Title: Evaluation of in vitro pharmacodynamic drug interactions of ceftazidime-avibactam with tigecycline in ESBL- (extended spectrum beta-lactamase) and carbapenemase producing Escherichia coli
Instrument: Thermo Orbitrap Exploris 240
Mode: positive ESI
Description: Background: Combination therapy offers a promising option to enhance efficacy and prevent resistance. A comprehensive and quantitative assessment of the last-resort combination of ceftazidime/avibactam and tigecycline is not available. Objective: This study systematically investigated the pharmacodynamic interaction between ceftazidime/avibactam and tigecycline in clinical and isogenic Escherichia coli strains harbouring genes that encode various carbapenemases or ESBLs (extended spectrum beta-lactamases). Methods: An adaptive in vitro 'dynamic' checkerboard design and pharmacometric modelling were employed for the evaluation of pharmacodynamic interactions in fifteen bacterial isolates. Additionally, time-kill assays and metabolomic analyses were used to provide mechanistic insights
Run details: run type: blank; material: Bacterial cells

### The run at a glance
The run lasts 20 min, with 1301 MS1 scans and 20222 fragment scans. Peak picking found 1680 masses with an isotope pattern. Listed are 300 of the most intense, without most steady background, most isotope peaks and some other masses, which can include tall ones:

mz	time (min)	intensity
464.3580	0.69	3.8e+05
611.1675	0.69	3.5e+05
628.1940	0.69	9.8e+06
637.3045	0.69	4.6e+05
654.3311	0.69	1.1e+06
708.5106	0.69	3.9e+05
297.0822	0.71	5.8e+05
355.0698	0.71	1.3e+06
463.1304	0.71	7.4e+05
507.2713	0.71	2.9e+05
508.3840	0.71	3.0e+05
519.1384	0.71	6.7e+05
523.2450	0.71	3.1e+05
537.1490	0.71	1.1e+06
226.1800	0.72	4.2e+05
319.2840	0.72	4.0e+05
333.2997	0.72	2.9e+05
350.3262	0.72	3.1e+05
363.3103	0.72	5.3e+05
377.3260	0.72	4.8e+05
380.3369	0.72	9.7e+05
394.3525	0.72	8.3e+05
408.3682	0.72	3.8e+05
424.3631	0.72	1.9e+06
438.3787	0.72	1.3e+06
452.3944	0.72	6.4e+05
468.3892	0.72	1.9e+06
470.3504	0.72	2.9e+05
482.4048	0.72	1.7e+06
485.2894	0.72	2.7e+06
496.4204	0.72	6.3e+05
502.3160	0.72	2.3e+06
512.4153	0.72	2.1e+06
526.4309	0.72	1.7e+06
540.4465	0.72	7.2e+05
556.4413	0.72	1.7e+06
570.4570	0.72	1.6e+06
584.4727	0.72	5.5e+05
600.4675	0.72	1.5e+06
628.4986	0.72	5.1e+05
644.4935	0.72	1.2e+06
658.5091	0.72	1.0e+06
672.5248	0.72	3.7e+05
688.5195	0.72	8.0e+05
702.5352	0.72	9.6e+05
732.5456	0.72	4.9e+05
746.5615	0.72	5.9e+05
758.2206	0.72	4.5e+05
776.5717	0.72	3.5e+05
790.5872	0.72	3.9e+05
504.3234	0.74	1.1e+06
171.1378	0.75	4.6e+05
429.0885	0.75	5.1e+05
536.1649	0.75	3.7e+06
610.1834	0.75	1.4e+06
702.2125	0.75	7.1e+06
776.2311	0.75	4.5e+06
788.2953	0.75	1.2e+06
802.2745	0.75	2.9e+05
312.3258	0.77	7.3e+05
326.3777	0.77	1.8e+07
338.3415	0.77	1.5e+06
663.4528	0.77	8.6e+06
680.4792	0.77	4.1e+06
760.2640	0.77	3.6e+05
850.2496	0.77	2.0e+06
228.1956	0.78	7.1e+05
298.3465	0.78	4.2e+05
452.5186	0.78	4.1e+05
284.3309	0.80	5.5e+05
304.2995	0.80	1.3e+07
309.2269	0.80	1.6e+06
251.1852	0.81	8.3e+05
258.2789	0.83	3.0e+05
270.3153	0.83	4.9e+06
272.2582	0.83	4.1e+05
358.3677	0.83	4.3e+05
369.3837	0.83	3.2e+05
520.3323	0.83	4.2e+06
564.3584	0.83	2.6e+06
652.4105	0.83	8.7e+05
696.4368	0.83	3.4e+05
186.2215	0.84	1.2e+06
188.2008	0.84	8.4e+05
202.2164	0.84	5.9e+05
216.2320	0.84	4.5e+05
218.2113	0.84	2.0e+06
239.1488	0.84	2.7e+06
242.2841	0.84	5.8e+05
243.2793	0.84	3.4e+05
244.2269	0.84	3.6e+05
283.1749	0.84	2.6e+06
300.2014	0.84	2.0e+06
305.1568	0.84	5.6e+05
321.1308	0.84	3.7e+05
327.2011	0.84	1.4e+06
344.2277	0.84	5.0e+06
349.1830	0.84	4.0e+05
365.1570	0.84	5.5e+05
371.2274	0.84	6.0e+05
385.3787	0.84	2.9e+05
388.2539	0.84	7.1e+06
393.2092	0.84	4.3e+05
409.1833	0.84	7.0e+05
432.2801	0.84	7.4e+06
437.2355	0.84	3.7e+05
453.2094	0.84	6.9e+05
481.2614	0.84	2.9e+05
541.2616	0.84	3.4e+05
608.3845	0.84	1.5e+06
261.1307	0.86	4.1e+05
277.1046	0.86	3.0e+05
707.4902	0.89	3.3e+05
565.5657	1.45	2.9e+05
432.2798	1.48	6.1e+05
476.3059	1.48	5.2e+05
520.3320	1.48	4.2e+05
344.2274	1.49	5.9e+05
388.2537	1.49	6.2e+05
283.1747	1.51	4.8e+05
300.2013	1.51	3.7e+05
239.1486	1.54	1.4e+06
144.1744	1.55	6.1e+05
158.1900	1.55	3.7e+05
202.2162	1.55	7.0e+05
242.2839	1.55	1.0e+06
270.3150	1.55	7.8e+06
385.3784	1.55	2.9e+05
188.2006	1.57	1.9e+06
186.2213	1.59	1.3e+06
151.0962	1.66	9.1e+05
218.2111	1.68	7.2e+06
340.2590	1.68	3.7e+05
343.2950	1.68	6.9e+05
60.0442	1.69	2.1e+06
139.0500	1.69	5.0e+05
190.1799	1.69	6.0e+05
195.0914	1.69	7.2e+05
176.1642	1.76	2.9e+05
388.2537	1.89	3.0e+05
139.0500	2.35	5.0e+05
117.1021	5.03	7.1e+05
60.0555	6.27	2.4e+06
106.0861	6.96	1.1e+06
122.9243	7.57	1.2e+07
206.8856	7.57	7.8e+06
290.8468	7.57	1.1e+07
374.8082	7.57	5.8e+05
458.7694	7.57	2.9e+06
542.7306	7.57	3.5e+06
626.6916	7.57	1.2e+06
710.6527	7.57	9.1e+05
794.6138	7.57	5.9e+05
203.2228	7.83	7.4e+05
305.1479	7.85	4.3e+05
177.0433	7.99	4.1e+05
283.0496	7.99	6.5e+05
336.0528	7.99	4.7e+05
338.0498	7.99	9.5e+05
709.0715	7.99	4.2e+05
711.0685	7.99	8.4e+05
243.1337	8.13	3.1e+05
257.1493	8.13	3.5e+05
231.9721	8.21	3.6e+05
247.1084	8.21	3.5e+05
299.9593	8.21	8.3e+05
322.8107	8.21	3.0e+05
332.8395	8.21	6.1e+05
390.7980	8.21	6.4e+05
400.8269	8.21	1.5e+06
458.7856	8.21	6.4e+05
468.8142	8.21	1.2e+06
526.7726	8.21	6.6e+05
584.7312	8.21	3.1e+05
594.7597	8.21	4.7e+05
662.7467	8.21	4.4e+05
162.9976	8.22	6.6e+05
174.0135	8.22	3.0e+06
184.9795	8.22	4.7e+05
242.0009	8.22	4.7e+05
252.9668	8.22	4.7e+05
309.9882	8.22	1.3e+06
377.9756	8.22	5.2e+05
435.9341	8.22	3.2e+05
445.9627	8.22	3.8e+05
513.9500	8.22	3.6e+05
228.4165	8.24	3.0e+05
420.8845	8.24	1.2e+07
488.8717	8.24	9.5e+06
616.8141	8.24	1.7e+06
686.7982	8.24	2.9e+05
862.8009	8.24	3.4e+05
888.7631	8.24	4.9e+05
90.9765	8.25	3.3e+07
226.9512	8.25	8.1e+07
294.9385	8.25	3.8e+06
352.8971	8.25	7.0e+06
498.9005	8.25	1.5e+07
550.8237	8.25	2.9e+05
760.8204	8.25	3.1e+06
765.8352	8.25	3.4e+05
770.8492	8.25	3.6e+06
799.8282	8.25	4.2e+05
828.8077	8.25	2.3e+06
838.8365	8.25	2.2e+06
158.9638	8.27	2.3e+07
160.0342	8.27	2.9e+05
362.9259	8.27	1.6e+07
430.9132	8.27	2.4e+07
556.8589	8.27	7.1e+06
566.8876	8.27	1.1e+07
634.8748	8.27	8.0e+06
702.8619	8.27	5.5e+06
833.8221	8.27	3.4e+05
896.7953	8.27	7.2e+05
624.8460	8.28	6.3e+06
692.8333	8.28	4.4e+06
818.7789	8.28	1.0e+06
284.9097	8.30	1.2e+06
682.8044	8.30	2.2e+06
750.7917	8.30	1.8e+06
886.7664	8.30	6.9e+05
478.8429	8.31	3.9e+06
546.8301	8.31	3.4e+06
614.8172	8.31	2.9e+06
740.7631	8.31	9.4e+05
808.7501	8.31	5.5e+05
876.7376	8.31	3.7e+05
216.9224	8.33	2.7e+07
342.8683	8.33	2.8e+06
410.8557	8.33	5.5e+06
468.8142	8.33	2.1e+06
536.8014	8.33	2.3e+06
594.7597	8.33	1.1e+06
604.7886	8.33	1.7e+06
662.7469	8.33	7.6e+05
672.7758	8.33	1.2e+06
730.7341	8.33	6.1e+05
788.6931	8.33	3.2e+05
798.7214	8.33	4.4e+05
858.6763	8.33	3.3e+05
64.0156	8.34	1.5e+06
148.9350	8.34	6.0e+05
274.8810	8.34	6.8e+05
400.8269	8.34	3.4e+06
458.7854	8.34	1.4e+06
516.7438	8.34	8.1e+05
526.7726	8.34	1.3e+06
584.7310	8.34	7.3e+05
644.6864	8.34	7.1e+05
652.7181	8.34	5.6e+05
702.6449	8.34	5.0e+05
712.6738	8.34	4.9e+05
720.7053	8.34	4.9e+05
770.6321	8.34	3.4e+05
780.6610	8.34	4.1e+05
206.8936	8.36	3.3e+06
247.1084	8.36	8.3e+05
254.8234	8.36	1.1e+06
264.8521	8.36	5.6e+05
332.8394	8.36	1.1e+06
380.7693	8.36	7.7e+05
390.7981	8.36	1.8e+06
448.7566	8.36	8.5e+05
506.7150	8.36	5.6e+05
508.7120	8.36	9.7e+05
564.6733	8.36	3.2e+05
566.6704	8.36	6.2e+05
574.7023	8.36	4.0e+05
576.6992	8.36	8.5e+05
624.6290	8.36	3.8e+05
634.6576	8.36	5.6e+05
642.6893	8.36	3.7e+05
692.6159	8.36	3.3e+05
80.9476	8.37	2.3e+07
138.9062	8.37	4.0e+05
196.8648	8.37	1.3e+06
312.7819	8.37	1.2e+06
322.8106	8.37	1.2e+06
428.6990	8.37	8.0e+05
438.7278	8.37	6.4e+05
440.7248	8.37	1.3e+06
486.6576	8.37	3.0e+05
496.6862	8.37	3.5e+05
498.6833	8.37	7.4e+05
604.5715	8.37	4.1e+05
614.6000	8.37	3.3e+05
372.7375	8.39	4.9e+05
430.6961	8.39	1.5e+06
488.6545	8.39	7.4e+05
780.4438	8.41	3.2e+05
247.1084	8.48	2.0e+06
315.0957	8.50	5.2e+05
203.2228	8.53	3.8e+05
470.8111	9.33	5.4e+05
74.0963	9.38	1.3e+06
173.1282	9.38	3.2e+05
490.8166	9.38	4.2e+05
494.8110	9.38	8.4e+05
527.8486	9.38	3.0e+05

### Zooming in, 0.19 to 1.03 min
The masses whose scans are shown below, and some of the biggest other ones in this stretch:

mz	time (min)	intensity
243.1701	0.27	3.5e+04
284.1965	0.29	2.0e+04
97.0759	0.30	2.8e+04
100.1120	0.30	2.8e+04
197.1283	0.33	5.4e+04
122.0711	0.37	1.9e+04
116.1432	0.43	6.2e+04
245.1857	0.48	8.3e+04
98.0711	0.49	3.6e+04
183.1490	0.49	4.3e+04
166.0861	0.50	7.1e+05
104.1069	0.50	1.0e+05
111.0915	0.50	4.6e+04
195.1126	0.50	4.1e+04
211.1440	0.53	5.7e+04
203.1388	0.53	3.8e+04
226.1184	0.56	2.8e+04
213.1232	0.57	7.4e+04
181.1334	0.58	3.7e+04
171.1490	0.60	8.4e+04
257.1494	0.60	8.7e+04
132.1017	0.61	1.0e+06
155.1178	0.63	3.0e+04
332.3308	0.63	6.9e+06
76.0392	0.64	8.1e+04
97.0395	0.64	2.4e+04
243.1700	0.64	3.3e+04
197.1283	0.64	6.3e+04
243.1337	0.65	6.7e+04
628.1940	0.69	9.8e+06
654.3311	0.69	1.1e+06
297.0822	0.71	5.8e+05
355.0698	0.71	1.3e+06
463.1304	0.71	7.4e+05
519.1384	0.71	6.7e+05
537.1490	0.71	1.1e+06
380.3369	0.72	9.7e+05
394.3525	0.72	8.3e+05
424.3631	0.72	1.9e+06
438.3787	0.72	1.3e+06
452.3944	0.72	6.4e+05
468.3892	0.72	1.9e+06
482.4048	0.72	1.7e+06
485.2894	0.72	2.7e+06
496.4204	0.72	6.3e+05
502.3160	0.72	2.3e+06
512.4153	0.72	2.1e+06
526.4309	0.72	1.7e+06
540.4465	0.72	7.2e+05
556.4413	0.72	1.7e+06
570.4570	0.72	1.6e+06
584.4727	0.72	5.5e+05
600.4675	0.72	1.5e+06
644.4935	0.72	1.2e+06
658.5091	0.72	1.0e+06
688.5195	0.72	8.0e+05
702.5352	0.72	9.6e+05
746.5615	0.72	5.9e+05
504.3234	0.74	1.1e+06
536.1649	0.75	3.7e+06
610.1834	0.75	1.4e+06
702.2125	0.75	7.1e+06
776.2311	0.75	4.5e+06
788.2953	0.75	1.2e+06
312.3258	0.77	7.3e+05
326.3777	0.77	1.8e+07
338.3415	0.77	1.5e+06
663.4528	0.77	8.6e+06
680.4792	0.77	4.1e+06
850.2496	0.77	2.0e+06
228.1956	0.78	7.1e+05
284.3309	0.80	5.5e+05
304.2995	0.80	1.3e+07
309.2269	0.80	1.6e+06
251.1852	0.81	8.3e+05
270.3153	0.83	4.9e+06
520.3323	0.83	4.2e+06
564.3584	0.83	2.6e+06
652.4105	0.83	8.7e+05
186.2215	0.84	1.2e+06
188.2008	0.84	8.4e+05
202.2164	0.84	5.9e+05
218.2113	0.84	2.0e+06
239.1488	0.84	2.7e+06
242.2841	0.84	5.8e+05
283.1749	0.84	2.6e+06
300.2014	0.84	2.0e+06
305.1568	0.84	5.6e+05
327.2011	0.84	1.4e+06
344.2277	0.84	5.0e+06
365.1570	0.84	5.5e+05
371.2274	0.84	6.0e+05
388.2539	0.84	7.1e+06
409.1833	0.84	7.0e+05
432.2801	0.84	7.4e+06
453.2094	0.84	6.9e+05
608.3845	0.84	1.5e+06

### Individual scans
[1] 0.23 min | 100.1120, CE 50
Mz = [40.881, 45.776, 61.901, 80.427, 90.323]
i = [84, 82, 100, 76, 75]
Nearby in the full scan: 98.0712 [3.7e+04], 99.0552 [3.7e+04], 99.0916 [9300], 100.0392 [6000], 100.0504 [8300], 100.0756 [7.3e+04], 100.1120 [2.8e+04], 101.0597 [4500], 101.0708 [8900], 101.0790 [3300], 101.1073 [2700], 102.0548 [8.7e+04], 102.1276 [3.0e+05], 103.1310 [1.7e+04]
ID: Ion formula C6H14N+; adduct and structure open. A better scan would help confirm this. Some main peaks are unassigned, so the spectrum may be mixed. The spectrum may be mixed.

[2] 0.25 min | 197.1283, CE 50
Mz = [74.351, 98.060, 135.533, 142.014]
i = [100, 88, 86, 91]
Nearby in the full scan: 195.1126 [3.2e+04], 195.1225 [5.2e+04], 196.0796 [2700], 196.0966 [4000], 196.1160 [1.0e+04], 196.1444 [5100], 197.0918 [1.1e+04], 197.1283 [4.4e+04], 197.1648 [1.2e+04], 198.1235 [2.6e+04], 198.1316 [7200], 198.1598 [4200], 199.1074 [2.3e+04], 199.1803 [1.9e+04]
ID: Ion formula C10H17N2O2+; adduct and structure open. A better scan would help confirm this. Some main peaks are unassigned, so the spectrum may be mixed.

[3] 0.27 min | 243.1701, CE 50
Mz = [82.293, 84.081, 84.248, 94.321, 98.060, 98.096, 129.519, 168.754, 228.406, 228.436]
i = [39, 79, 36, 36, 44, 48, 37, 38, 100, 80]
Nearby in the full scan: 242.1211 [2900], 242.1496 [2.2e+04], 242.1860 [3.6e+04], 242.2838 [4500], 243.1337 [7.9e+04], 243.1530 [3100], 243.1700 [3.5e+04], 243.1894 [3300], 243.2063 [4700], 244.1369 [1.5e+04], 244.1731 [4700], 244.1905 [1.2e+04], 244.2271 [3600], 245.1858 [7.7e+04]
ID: Best ion formula, uncertain: C12H23N2O3+. Some main peaks are unassigned, so the spectrum may be mixed. The spectrum may be mixed.

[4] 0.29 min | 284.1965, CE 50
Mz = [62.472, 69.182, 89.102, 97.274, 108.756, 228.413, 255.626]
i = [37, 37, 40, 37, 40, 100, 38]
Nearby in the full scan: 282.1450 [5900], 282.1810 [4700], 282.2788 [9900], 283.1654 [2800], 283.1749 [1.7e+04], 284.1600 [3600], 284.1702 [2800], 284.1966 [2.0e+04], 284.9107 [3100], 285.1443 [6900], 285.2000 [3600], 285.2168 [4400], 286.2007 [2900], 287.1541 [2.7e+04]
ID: Best ion formula, uncertain: C14H26N3O3+. This ion alone may not settle the call. Some main peaks are unassigned, so the spectrum may be mixed.

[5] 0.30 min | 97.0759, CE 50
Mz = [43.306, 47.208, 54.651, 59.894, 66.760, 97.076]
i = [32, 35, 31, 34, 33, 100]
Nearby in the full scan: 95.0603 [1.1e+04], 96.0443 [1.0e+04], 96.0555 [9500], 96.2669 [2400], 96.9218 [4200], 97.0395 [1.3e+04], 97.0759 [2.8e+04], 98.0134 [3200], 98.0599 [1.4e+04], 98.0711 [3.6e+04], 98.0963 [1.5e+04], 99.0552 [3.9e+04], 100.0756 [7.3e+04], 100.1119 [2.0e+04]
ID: Ion formula C5H9N2+; adduct and structure open. This ion alone may not settle the call.

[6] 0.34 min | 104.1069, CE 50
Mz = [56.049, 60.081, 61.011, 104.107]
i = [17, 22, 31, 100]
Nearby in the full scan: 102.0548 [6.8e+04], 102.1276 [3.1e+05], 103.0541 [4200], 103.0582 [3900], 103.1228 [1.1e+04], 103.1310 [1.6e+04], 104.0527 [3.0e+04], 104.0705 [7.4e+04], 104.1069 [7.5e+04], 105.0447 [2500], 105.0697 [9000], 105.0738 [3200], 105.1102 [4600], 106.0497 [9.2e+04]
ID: Ion formula C5H14NO+; adduct and structure open. Class: Organonitrogen compounds. The spectrum may be mixed.
Peak formulas, by exact mass: 56.049 = C3H6N+; 60.081 = C3H10N+; 104.107 = precursor

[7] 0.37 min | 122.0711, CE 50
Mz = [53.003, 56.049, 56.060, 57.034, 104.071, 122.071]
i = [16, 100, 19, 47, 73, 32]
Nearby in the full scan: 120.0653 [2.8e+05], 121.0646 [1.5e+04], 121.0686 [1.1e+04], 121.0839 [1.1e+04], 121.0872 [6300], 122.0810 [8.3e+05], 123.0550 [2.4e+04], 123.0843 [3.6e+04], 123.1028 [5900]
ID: Unknown. The spectrum may be mixed.

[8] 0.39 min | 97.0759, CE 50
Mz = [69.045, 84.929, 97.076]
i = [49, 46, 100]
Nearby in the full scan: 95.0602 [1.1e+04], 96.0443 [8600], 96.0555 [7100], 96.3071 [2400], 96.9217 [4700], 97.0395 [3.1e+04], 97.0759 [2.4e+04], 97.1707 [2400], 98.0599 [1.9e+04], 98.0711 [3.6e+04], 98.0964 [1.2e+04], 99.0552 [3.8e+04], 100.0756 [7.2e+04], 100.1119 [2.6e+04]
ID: Ion formula C5H9N2+; adduct and structure open. This ion alone may not settle the call.
Peak formulas, by exact mass: 69.045 = C3H5N2+; 97.076 = precursor

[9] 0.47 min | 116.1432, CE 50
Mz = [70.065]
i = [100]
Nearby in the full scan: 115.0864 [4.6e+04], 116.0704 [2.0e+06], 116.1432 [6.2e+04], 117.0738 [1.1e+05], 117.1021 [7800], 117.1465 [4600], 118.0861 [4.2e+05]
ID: Best ion formula, uncertain: C7H18N+. Some main peaks are unassigned, so the spectrum may be mixed. The spectrum may be mixed.

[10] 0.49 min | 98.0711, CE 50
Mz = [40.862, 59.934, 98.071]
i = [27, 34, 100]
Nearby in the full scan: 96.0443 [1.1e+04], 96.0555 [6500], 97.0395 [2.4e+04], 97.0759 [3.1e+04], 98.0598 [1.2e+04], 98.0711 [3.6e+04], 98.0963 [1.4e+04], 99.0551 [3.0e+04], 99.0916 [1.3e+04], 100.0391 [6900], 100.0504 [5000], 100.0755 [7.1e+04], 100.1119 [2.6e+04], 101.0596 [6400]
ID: Ion formula C4H8N3+; adduct and structure open. A better scan would help confirm this.

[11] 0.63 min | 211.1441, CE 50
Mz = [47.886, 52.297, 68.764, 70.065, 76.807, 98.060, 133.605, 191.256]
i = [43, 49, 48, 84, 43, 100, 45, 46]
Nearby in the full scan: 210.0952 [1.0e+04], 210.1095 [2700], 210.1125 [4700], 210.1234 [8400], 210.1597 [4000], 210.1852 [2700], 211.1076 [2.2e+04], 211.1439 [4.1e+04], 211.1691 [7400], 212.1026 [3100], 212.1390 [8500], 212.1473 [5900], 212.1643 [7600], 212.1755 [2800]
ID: Ion formula C11H19N2O2+; adduct and structure open. Some main peaks are unassigned, so the spectrum may be mixed.

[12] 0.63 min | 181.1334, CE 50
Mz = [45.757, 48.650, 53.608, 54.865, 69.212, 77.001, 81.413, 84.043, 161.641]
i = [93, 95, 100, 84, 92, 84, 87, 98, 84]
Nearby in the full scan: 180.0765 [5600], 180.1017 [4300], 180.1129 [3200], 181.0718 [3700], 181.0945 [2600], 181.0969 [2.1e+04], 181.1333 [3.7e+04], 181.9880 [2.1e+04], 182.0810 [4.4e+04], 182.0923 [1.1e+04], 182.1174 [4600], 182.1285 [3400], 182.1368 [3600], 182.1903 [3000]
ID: Ion formula C10H17N2O+; adduct and structure open. A better scan would help confirm this. Some main peaks are unassigned, so the spectrum may be mixed.

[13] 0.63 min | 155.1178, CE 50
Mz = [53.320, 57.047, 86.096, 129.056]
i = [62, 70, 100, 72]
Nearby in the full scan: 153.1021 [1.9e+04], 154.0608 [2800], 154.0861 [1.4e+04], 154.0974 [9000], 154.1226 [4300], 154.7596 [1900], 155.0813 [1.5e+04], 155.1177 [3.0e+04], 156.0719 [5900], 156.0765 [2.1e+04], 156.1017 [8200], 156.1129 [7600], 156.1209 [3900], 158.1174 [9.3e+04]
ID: Best ion formula, uncertain: C8H15N2O+. Some main peaks are unassigned, so the spectrum may be mixed.

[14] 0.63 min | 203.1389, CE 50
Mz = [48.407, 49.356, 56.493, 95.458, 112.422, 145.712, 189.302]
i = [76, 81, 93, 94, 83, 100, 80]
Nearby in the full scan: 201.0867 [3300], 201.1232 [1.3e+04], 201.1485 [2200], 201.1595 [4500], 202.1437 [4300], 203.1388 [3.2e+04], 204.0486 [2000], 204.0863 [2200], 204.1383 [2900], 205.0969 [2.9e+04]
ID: Ion formula C9H19N2O3+; adduct and structure open. A better scan would help confirm this. Some main peaks are unassigned, so the spectrum may be mixed.

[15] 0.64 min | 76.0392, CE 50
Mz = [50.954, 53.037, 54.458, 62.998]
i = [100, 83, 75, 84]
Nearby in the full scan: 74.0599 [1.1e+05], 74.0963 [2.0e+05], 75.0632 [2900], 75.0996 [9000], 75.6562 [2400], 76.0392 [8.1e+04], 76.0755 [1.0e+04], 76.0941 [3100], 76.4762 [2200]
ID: Best ion formula, uncertain: C2H6NO2+. A better scan would help confirm this. Some main peaks are unassigned, so the spectrum may be mixed.

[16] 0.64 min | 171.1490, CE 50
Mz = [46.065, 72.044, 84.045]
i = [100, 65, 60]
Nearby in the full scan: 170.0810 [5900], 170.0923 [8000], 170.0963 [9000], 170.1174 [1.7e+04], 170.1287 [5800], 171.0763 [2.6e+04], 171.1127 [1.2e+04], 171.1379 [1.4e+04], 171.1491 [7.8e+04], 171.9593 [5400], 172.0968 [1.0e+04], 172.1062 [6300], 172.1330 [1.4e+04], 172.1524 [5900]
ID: C9H19N2O+; most likely C9H18N2O as [M+H]+. No structure assigned. Class: Organic carbonic acids and derivatives.
Peak formulas, by exact mass: 46.065 = C2H8N+; 72.044 = C3H6NO+; 84.045 = C4H6NO+

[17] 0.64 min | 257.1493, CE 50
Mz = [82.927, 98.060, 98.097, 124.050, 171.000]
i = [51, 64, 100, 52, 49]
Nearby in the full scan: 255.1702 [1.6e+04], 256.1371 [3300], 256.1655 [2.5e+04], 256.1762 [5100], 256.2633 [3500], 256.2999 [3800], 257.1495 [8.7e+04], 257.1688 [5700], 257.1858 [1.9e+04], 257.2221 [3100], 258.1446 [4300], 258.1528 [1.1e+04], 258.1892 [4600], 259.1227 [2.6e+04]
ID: Best ion formula, uncertain: C12H21N2O4+. A better scan would help confirm this.
Peak formulas, by exact mass: 98.060 = C5H8NO+; 98.097 = C6H12N+

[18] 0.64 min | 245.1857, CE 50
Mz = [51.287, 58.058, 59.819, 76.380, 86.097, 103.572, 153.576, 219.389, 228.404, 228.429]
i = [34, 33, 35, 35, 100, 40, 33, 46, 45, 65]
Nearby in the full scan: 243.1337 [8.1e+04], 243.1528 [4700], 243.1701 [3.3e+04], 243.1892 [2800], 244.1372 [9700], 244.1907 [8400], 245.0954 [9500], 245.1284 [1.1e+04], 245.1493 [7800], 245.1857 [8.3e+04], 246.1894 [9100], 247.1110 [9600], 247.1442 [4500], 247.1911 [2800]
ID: Ion formula C12H25N2O3+; adduct and structure open. A better scan would help confirm this. Some main peaks are unassigned, so the spectrum may be mixed.

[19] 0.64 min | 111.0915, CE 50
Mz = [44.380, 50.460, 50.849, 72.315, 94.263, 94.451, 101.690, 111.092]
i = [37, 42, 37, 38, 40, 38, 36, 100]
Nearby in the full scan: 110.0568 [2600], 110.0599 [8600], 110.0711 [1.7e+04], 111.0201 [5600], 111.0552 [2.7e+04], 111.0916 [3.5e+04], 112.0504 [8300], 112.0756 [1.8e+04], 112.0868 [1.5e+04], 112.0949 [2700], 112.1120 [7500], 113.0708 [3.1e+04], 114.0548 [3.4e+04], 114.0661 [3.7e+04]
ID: Ion formula C6H11N2+; adduct and structure open. A better scan would help confirm this. Some main peaks are unassigned, so the spectrum may be mixed.

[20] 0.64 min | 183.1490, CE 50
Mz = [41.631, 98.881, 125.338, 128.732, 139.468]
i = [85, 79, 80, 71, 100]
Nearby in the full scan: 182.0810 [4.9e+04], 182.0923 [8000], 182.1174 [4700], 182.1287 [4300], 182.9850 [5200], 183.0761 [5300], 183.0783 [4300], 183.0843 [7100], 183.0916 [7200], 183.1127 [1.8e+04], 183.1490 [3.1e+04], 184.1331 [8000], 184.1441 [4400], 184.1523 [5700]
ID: Best ion formula, uncertain: C10H19N2O+. A better scan would help confirm this. Some main peaks are unassigned, so the spectrum may be mixed. The spectrum may be mixed.

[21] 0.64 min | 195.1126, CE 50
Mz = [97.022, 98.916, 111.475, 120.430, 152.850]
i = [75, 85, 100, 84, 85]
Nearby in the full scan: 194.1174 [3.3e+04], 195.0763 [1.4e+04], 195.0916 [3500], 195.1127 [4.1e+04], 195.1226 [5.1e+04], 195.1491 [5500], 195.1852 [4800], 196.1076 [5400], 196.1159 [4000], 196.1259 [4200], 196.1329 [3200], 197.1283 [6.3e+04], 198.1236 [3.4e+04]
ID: Ion formula C10H15N2O2+; adduct and structure open. A better scan would help confirm this. Some main peaks are unassigned, so the spectrum may be mixed. The spectrum may be mixed.

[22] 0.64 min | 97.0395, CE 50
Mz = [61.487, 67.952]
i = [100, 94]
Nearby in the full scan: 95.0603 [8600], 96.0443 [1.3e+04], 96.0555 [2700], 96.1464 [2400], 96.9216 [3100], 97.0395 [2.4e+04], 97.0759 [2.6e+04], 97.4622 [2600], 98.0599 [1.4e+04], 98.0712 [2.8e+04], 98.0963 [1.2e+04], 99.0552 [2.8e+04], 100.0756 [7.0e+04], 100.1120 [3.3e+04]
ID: Best ion formula, uncertain: C4H5N2O+. This ion alone may not settle the call. The spectrum may be mixed.

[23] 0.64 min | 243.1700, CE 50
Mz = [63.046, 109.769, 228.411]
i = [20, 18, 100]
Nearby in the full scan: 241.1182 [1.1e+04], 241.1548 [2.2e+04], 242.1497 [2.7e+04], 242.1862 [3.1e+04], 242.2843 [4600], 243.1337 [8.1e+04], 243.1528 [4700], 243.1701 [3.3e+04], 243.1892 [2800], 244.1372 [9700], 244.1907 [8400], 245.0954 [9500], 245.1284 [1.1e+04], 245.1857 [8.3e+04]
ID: Ion formula C12H23N2O3+; adduct and structure open. A better scan would help confirm this. Some main peaks are unassigned, so the spectrum may be mixed. The spectrum may be mixed.

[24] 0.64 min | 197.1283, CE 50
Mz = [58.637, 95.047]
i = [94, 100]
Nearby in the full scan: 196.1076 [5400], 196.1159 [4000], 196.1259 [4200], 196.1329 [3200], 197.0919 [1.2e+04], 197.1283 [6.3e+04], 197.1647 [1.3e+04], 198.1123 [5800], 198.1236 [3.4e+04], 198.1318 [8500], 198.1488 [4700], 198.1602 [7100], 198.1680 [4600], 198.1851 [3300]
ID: Ion formula C10H17N2O2+; adduct and structure open. A better scan would help confirm this. Some main peaks are unassigned, so the spectrum may be mixed.

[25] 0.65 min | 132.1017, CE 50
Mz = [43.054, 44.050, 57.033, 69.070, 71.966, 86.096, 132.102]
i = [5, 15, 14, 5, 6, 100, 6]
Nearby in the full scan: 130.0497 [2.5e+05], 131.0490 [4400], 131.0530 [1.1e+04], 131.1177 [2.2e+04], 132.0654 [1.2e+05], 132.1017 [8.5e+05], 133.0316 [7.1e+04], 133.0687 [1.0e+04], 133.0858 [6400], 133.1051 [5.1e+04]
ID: [M+H]+ of C6H13NO2; probably Leucine, CC(C)CC(N)C(=O)O or a near isomer. Class: Carboxylic acids and derivatives.
Peak formulas, by exact mass: 43.054 = C3H7+; 44.050 = C2H6N+; 57.033 = C3H5O+; 69.070 = C5H9+; 86.096 = C5H12N+; 132.102 = precursor

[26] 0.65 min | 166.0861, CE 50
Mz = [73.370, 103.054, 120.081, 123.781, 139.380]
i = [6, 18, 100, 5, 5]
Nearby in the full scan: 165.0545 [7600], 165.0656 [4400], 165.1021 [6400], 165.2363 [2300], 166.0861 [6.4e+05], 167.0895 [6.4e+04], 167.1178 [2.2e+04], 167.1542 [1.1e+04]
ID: C9H12NO2+; most likely C9H11NO2 as [M+H]+. No structure assigned. A better scan would help confirm this.
Possible structures for C9H11NO2 [M+H]+ (probability): Phenylalanine, NC(Cc1ccccc1)C(=O)O 36%; other 64%
Peak formulas, by exact mass: 103.054 = C8H7+; 120.081 = C8H10N+

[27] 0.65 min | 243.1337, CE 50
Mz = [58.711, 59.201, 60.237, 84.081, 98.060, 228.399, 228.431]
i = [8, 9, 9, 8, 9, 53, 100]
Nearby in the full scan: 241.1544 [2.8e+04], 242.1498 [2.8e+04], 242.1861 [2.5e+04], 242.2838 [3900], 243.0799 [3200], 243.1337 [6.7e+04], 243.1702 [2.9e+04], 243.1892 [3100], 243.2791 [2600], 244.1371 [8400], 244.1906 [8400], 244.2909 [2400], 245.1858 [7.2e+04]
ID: Ion formula C11H19N2O4+; adduct and structure open. Some main peaks are unassigned, so the spectrum may be mixed.

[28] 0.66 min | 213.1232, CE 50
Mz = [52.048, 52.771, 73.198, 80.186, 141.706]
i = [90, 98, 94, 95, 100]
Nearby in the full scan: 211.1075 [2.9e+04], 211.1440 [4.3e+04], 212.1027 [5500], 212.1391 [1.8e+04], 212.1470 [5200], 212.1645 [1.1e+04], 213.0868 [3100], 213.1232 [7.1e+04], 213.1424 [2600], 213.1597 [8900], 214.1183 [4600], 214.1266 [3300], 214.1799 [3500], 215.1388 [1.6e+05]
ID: Ion formula C10H17N2O3+; adduct and structure open. A better scan would help confirm this. Some main peaks are unassigned, so the spectrum may be mixed.

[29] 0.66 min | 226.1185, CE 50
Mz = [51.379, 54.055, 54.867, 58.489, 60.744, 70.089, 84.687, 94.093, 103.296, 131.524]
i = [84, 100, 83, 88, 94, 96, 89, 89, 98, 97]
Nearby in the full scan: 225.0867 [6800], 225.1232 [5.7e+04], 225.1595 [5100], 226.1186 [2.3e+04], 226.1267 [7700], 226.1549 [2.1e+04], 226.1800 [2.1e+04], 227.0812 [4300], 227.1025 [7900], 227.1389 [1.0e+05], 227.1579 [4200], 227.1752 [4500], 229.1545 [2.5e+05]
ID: Best ion formula, uncertain: C10H16N3O3+. This ion alone may not settle the call. Some main peaks are unassigned, so the spectrum may be mixed. The spectrum may be mixed.

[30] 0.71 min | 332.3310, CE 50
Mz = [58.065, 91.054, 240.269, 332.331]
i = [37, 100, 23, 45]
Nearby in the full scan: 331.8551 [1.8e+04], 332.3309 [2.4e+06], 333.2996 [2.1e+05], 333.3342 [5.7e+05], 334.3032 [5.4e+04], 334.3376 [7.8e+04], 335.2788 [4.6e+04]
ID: Benzyl-dimethyl-tetradecylammonium, CCCCCCCCCCCCCC[N+](C)(C)Cc1ccccc1 or a close isomer (C23H42N, [M]+). Class: Benzene and substituted derivatives.
Peak formulas, by exact mass: 58.065 = C3H8N+; 91.054 = C7H7+; 240.269 = C16H34N+; 332.331 = precursor

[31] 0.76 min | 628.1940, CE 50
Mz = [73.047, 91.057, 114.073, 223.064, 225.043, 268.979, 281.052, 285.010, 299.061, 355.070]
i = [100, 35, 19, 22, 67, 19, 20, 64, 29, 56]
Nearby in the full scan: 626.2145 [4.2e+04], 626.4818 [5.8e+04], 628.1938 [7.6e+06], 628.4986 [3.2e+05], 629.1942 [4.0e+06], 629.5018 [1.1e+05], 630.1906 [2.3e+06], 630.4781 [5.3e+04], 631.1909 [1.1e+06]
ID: No confident match or formula.

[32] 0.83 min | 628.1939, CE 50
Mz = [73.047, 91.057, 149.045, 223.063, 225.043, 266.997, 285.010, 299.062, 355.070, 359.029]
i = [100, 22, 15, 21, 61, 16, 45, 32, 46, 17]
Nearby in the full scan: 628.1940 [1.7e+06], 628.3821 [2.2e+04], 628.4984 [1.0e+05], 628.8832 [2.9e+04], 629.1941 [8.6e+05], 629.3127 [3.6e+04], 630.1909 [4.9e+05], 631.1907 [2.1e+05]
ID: Reads as siloxane background ion.

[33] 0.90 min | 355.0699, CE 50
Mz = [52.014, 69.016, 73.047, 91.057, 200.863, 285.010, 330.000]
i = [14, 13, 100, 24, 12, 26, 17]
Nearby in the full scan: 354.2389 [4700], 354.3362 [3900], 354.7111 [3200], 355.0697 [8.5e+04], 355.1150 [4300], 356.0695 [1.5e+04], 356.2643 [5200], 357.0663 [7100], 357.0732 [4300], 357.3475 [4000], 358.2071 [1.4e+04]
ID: Reads as siloxane background ion.

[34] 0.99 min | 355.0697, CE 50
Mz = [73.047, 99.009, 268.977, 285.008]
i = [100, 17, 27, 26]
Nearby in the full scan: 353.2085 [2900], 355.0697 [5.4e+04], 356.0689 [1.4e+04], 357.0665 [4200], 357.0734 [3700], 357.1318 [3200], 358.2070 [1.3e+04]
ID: Reads as siloxane background ion. A better scan would help confirm this.

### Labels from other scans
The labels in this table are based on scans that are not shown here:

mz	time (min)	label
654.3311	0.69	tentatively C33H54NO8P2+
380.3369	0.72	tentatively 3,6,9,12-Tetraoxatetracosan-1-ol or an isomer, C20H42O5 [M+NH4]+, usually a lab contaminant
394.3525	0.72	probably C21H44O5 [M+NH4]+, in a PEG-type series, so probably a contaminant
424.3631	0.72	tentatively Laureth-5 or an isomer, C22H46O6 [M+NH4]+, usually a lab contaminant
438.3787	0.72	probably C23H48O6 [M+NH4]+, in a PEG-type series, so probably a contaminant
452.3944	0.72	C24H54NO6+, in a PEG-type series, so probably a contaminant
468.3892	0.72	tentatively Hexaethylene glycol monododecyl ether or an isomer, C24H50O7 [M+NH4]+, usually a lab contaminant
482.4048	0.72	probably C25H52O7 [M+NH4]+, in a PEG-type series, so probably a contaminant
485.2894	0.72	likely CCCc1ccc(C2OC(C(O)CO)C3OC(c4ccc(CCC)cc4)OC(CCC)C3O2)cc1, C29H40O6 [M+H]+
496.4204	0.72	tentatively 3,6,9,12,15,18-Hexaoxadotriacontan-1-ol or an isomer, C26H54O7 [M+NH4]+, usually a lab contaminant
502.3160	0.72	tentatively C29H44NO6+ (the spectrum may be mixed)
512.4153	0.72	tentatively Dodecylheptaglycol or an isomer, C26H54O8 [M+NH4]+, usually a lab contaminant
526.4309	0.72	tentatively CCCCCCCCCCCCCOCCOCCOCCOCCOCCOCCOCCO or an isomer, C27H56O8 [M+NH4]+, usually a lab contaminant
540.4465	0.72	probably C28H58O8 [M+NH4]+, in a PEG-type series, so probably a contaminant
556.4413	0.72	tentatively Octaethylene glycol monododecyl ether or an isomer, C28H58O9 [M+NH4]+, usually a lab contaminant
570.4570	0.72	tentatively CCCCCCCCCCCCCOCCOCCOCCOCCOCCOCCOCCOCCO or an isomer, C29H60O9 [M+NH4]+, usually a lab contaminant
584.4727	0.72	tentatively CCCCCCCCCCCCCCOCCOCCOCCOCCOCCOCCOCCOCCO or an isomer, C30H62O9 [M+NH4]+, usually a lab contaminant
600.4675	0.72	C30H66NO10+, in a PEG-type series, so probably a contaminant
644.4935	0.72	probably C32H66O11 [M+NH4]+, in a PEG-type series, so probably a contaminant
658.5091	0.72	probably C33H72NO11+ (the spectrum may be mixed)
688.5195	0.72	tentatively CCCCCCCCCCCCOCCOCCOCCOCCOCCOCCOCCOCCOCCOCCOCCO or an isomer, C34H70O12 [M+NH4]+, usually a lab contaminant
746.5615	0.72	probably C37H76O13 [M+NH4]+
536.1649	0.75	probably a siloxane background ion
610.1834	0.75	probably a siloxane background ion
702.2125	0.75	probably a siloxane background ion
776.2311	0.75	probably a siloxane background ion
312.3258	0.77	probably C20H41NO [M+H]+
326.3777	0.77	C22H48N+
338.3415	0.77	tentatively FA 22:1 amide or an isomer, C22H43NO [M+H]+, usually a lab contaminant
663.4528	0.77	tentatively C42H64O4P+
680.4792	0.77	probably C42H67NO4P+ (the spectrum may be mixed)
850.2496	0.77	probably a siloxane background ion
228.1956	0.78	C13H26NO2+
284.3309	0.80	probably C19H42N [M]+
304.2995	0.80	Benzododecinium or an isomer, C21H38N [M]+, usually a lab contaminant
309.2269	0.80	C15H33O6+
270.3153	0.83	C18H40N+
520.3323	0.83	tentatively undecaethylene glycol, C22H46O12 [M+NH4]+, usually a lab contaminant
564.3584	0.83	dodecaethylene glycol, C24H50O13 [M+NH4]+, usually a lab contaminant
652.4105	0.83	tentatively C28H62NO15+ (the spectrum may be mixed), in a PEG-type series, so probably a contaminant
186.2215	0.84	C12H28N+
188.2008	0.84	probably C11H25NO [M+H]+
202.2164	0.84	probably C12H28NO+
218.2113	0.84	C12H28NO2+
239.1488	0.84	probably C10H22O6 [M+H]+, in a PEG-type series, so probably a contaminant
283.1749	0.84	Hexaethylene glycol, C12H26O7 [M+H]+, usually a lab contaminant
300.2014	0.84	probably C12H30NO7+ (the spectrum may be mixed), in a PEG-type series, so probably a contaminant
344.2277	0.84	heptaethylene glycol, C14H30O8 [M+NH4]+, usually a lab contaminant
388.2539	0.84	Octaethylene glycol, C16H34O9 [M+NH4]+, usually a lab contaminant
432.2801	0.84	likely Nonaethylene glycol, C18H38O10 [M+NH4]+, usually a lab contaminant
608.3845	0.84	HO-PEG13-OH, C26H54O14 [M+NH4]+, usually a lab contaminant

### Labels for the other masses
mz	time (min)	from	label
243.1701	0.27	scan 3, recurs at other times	tentatively C12H23N2O3+ (the spectrum may be mixed) (perhaps background, or a peak's tail)
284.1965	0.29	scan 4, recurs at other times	tentatively C14H26N3O3+ (the spectrum may be mixed) (perhaps background, or a peak's tail)
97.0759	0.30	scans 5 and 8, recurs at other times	probably C5H9N2+ (perhaps background, or a peak's tail)
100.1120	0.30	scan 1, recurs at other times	probably C6H14N+ (the spectrum may be mixed) (perhaps background, or a peak's tail)
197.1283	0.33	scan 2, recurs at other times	probably C10H17N2O2+ (the spectrum may be mixed) (perhaps background, or a peak's tail)
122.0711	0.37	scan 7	unassigned
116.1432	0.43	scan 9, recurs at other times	tentatively C7H18N+ (the spectrum may be mixed) (perhaps background, or a peak's tail)
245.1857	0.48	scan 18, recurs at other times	probably C12H25N2O3+ (the spectrum may be mixed) (perhaps background, or a peak's tail)
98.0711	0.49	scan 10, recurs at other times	probably C4H8N3+ (perhaps background, or a peak's tail)
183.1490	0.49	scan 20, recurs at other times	tentatively C10H19N2O+ (the spectrum may be mixed) (perhaps background, or a peak's tail)
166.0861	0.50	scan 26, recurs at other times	probably C9H11NO2 [M+H]+ (perhaps background, or a peak's tail)
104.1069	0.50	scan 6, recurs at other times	C5H14NO+ (the spectrum may be mixed) (perhaps background, or a peak's tail)
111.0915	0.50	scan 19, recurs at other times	probably C6H11N2+ (the spectrum may be mixed) (perhaps background, or a peak's tail)
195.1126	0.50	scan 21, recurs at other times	probably C10H15N2O2+ (the spectrum may be mixed) (perhaps background, or a peak's tail)
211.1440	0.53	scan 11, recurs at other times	probably C11H19N2O2+ (the spectrum may be mixed) (perhaps background, or a peak's tail)
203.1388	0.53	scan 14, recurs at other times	probably C9H19N2O3+ (the spectrum may be mixed) (perhaps background, or a peak's tail)
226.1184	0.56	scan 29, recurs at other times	tentatively C10H16N3O3+ (the spectrum may be mixed) (perhaps background, or a peak's tail)
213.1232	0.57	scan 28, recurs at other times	probably C10H17N2O3+ (the spectrum may be mixed) (perhaps background, or a peak's tail)
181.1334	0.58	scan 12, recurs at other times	probably C10H17N2O+ (the spectrum may be mixed) (perhaps background, or a peak's tail)
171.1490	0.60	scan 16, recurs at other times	probably C9H18N2O [M+H]+ (perhaps background, or a peak's tail)
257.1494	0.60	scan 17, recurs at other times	tentatively C12H21N2O4+ (perhaps background, or a peak's tail)
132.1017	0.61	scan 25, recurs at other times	likely Leucine or an isomer, C6H13NO2 [M+H]+ (perhaps background, or a peak's tail)
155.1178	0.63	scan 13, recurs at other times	tentatively C8H15N2O+ (the spectrum may be mixed) (perhaps background, or a peak's tail)
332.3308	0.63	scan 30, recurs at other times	Benzyl-dimethyl-tetradecylammonium or an isomer, C23H42N [M]+, usually a lab contaminant (perhaps background, or a peak's tail)
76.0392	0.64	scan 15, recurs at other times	tentatively C2H6NO2+ (the spectrum may be mixed) (perhaps background, or a peak's tail)
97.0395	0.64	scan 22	tentatively C4H5N2O+ (the spectrum may be mixed)
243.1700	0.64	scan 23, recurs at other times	probably C12H23N2O3+ (the spectrum may be mixed) (perhaps background, or a peak's tail)
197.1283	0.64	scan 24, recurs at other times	probably C10H17N2O2+ (the spectrum may be mixed) (perhaps background, or a peak's tail)
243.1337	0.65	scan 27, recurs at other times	probably C11H19N2O4+ (the spectrum may be mixed) (perhaps background, or a peak's tail)
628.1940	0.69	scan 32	probably a siloxane background ion
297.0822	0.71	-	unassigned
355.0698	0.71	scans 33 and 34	probably a siloxane background ion
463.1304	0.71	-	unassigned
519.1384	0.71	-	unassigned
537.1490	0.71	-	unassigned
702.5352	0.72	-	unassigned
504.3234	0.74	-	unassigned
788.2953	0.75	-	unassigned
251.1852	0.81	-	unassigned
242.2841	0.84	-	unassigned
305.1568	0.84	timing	probably [M+Na]+ of the molecule that gives 283.1749 (Hexaethylene glycol), usually a lab contaminant
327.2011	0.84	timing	probably [M+H]+ of the molecule that gives 344.2277 (heptaethylene glycol), usually a lab contaminant
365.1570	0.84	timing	probably [M+K]+ of the molecule that gives 344.2277 (heptaethylene glycol), usually a lab contaminant
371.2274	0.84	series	probably an ethoxylated polymer, in a series with steps of C2H4O
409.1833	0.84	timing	probably [M+K]+ of the molecule that gives 388.2539 (Octaethylene glycol), usually a lab contaminant
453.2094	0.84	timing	probably [M+K]+ of the molecule that gives 432.2801 (likely Nonaethylene glycol), usually a lab contaminant

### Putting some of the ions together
- At 0.84 min, 2 masses probably come from one molecule, likely Nonaethylene glycol (C18H38O10), usually a lab contaminant: 432.2801 [M+NH4]+ and 453.2094 [M+K]+.
- At 0.84 min, 2 masses probably come from one molecule, Octaethylene glycol (C16H34O9), usually a lab contaminant: 388.2539 [M+NH4]+ and 409.1833 [M+K]+.
- At 0.84 min, 3 masses probably come from one molecule, heptaethylene glycol (C14H30O8), usually a lab contaminant: 344.2277 [M+NH4]+, 327.2011 [M+H]+ and 365.1570 [M+K]+.
- At 0.84 min, 2 masses probably come from one molecule, Hexaethylene glycol (C12H26O7), usually a lab contaminant: 283.1749 [M+H]+ and 305.1568 [M+Na]+.